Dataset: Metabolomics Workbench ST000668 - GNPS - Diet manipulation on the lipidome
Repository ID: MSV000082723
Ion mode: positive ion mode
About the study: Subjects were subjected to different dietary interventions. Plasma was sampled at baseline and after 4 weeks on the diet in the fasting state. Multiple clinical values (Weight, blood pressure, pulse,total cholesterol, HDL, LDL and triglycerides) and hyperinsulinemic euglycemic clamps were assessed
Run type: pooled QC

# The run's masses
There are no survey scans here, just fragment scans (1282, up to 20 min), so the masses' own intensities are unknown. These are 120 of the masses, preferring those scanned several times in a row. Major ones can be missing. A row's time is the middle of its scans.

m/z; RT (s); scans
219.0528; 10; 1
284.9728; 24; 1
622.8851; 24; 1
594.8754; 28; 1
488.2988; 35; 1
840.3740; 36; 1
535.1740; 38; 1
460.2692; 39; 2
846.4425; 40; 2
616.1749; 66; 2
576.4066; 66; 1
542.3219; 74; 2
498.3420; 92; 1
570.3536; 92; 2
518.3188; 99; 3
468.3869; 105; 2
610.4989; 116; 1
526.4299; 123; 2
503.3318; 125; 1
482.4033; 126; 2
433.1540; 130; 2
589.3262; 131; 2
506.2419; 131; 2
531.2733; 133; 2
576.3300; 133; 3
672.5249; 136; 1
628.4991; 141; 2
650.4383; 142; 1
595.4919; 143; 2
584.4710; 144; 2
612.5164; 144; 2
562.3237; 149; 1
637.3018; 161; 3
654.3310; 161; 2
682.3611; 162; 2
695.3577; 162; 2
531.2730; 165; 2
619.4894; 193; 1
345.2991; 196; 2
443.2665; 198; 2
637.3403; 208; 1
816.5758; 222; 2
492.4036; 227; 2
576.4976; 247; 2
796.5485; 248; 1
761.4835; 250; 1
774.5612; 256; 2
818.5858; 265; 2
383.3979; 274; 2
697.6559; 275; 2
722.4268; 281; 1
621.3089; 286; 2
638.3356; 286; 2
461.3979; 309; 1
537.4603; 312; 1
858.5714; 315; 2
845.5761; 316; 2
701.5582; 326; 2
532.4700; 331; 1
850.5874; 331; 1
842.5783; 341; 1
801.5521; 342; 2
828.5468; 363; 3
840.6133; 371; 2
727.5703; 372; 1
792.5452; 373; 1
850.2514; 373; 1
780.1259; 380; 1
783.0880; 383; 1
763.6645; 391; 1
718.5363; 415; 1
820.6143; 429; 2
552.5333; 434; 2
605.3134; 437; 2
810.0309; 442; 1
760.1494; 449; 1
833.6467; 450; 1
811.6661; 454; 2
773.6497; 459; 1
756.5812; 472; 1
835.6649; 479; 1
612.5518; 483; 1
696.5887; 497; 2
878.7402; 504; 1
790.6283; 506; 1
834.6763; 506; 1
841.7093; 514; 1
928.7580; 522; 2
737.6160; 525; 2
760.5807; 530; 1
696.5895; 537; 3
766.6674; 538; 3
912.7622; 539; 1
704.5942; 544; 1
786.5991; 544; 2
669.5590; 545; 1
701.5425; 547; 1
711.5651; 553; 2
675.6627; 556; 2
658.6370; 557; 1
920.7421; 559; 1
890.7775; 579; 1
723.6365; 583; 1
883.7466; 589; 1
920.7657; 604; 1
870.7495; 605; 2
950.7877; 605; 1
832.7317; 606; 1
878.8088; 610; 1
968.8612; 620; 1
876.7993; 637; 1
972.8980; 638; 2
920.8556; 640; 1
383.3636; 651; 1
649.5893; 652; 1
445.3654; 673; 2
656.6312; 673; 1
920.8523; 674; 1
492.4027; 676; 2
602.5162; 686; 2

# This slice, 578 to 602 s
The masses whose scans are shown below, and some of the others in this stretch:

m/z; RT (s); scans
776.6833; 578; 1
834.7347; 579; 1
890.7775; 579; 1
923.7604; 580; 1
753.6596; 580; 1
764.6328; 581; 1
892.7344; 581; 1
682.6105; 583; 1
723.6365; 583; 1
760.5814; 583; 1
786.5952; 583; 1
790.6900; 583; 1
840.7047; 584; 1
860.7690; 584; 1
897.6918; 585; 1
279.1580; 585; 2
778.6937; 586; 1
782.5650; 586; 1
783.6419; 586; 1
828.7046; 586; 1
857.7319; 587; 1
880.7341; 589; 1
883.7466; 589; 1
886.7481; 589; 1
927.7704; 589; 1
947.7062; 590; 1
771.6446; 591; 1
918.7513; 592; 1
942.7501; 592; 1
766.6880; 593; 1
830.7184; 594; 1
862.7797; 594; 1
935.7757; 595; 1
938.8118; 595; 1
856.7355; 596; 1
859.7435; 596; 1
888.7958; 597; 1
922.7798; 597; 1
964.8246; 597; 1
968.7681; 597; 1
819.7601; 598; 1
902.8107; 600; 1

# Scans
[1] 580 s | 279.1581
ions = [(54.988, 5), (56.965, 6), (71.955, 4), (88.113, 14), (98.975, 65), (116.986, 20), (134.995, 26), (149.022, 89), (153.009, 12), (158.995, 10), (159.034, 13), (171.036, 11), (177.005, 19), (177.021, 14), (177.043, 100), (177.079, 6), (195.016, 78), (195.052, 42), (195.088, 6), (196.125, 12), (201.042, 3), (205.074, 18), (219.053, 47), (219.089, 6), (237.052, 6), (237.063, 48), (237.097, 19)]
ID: Ion formula C16H23O4+; adduct and structure open. Much of the strong signal is not assigned to this ion.

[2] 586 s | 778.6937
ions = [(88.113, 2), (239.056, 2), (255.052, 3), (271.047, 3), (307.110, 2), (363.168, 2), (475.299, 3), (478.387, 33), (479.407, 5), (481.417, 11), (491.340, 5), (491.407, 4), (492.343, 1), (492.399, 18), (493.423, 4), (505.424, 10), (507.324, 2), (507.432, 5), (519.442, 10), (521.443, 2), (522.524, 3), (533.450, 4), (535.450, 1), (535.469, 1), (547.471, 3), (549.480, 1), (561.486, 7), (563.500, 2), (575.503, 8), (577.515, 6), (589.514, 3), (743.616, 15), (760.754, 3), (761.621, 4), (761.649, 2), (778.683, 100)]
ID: Ion formula probably C48H92NO6+. Estimated probability 0.77.
Fragment ions: 778.683: C48H92NO6+ (precursor); 589.514: C38H69O4+; 577.515: C37H69O4+; 575.503: C37H67O4+; 563.500: C36H67O4+; 561.486: C36H65O4+; 547.471: C35H63O4+; 535.469: C34H63O4+; 522.524: C34H68NO2+; 519.442: C33H59O4+; 505.424: C32H57O4+; 493.423: C31H57O4+; 491.407: C31H55O4+; 479.407: C30H55O4+; 478.387: C29H52NO4+

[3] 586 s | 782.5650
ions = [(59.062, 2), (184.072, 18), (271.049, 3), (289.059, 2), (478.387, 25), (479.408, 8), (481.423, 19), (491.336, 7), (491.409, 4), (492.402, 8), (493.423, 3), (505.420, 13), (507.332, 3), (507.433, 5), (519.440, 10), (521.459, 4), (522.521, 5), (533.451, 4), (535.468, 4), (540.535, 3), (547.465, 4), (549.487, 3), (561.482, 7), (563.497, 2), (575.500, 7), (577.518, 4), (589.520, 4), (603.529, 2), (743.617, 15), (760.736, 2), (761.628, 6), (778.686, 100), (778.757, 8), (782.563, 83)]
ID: Ion formula C42H82NNaO8P+; adduct and structure open. Another ion of the same compound would help confirm this.

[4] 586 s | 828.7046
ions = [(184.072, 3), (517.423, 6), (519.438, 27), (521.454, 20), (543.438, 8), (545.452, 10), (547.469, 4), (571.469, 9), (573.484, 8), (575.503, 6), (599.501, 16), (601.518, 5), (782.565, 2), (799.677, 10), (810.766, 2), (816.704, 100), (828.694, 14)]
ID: Ion formula probably C52H94NO6+. Estimated probability 0.80. Class: Glycerolipids.
Fragment ions: 799.677: C51H91O6+; 601.518: C39H69O4+; 599.501: C39H67O4+; 575.503: C37H67O4+; 573.484: C37H65O4+; 571.469: C37H63O4+; 545.452: C35H61O4+; 543.438: C35H59O4+; 521.454: C33H61O4+; 519.438: C33H59O4+; 517.423: C33H57O4+

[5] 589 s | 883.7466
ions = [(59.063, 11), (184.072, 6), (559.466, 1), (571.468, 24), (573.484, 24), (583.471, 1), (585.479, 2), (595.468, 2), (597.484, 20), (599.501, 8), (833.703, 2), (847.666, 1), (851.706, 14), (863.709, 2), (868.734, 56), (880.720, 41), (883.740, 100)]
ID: Ion formula C55H99N2O6+; adduct and structure open. Another ion of the same compound would help confirm this.

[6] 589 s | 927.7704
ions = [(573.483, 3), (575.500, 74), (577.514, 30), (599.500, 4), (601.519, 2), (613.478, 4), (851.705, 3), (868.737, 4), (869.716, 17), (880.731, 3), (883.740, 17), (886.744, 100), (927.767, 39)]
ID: Ion formula probably C57H103N2O7+. Another ion of the same compound would help confirm this. Estimated probability 0.87.
Fragment ions: 927.767: C57H103N2O7+ (precursor); 886.744: C55H100NO7+; 883.740: C56H99O7+; 869.716: C55H97O7+; 868.737: C55H98NO6+

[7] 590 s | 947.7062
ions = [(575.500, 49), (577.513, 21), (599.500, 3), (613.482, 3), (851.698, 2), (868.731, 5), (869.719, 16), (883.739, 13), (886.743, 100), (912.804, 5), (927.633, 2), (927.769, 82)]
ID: Ion formula probably C61H96NaO6+. Another ion of the same compound would help confirm this.

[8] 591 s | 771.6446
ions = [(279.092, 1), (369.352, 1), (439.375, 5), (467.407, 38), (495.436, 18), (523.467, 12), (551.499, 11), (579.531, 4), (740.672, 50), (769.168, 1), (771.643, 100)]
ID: Ion formula probably C47H88NaO6+. Estimated probability 0.82. Class: Glycerolipids. Another ion of the same compound would help confirm this.

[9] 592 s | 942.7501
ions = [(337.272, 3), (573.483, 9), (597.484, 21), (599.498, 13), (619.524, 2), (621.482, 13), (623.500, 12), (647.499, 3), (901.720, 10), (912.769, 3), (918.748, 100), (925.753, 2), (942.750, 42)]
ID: Ion formula C61H100NO6+; adduct and structure open.

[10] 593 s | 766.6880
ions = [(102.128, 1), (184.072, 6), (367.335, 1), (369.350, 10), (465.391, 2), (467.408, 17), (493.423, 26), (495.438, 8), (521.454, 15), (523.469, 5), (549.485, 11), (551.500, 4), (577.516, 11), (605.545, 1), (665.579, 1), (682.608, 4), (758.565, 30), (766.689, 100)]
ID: Lipid: TG 44:1 (C47H88O6, [M+NH4]+).
Fragment ions: 766.689: C47H92NO6+ (precursor); 682.608: C45H80NO3+; 577.516: C37H69O4+; 551.500: C35H67O4+; 549.485: C35H65O4+; 523.469: C33H63O4+; 521.454: C33H61O4+; 495.438: C31H59O4+; 493.423: C31H57O4+; 467.408: C29H55O4+; 465.391: C29H53O4+; 369.350: C27H45+

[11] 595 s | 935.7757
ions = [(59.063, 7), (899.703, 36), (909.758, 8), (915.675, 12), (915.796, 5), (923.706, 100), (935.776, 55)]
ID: Ion formula probably C59H103N2O6+. Another ion of the same compound would help confirm this. Much of the strong signal is not assigned to this ion.

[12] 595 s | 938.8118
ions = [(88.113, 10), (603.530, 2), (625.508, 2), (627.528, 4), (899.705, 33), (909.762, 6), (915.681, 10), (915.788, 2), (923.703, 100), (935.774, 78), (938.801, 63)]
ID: Ion formula probably C60H108NO6+. This scan alone may not settle the call. Much of the strong signal is not assigned to this ion.

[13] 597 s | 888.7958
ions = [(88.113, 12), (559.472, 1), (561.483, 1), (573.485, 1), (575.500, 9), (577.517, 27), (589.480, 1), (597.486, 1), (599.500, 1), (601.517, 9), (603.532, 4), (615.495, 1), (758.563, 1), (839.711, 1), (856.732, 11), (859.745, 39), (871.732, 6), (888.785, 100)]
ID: Ion formula C56H106NO6+; adduct and structure open. Estimated probability 0.95.
Fragment ions: 603.532: C39H71O4+; 601.517: C39H69O4+; 577.517: C37H69O4+; 575.500: C37H67O4+

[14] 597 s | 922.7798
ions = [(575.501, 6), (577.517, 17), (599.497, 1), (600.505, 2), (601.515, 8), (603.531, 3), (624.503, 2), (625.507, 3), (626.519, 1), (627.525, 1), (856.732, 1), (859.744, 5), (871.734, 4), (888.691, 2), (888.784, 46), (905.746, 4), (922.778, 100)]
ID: Ion formula C59H104NO6+; adduct and structure open.

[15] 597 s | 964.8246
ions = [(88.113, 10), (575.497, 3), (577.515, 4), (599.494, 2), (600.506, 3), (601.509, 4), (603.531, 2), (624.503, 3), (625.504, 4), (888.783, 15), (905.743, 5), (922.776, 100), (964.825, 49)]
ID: Ion formula probably C62H110NO6+. This scan alone may not settle the call. Much of the strong signal is not assigned to this ion.

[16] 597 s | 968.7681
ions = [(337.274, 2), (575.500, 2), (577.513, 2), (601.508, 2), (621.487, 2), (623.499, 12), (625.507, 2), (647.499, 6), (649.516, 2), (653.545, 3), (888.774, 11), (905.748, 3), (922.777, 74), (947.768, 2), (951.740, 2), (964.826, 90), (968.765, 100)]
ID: Ion formula probably C63H102NO6+.

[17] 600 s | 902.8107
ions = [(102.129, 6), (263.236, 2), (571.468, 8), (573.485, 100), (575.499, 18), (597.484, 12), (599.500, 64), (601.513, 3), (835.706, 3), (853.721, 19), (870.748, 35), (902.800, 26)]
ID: Ion formula probably C57H108NO6+.

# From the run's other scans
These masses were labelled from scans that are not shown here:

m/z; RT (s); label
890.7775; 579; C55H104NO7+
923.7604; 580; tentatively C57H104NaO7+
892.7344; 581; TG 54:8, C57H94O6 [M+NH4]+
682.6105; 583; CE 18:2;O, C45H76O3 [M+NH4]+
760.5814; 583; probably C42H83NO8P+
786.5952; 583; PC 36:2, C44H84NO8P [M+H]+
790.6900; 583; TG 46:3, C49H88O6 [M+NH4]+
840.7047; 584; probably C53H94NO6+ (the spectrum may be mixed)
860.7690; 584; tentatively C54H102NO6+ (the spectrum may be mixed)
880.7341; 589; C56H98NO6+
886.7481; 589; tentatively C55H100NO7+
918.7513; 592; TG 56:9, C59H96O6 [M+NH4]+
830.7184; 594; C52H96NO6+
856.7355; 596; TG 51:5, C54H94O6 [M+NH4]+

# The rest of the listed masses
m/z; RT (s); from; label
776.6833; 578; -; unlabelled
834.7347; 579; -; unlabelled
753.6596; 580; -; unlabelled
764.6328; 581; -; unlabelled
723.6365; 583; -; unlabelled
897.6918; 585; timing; probably [M+Na]+ of the molecule that gives 892.7344 (TG 54:8)
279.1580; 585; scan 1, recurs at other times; probably C16H23O4+ (the spectrum may be mixed) (perhaps background, or a peak's tail)
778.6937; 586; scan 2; tentatively C48H92NO6+
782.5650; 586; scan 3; probably C42H82NNaO8P+
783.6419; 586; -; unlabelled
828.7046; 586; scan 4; tentatively C52H94NO6+
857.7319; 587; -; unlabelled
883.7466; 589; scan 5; probably C55H99N2O6+
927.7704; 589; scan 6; tentatively C57H103N2O7+
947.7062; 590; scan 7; tentatively C61H96NaO6+
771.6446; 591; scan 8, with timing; probably [M+Na]+ of the molecule that gives 766.6880 (TG 44:1)
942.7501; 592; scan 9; probably C61H100NO6+
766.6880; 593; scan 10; TG 44:1, C47H88O6 [M+NH4]+
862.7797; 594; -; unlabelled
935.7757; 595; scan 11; tentatively C59H103N2O6+ (the spectrum may be mixed)
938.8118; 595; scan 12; tentatively C60H108NO6+ (the spectrum may be mixed)
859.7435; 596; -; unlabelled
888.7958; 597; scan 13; C56H106NO6+
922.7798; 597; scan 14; probably C59H104NO6+
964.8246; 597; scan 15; tentatively C62H110NO6+ (the spectrum may be mixed)
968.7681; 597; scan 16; tentatively C63H102NO6+
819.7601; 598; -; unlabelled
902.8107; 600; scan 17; tentatively C57H108NO6+

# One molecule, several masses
- At 581 s, 2 masses probably come from one molecule, TG 54:8 (C57H94O6): 892.7344 [M+NH4]+ and 897.6918 [M+Na]+.
- At 593 s, 2 masses probably come from one molecule, TG 44:1 (C47H88O6): 766.6880 [M+NH4]+ and 771.6446 [M+Na]+.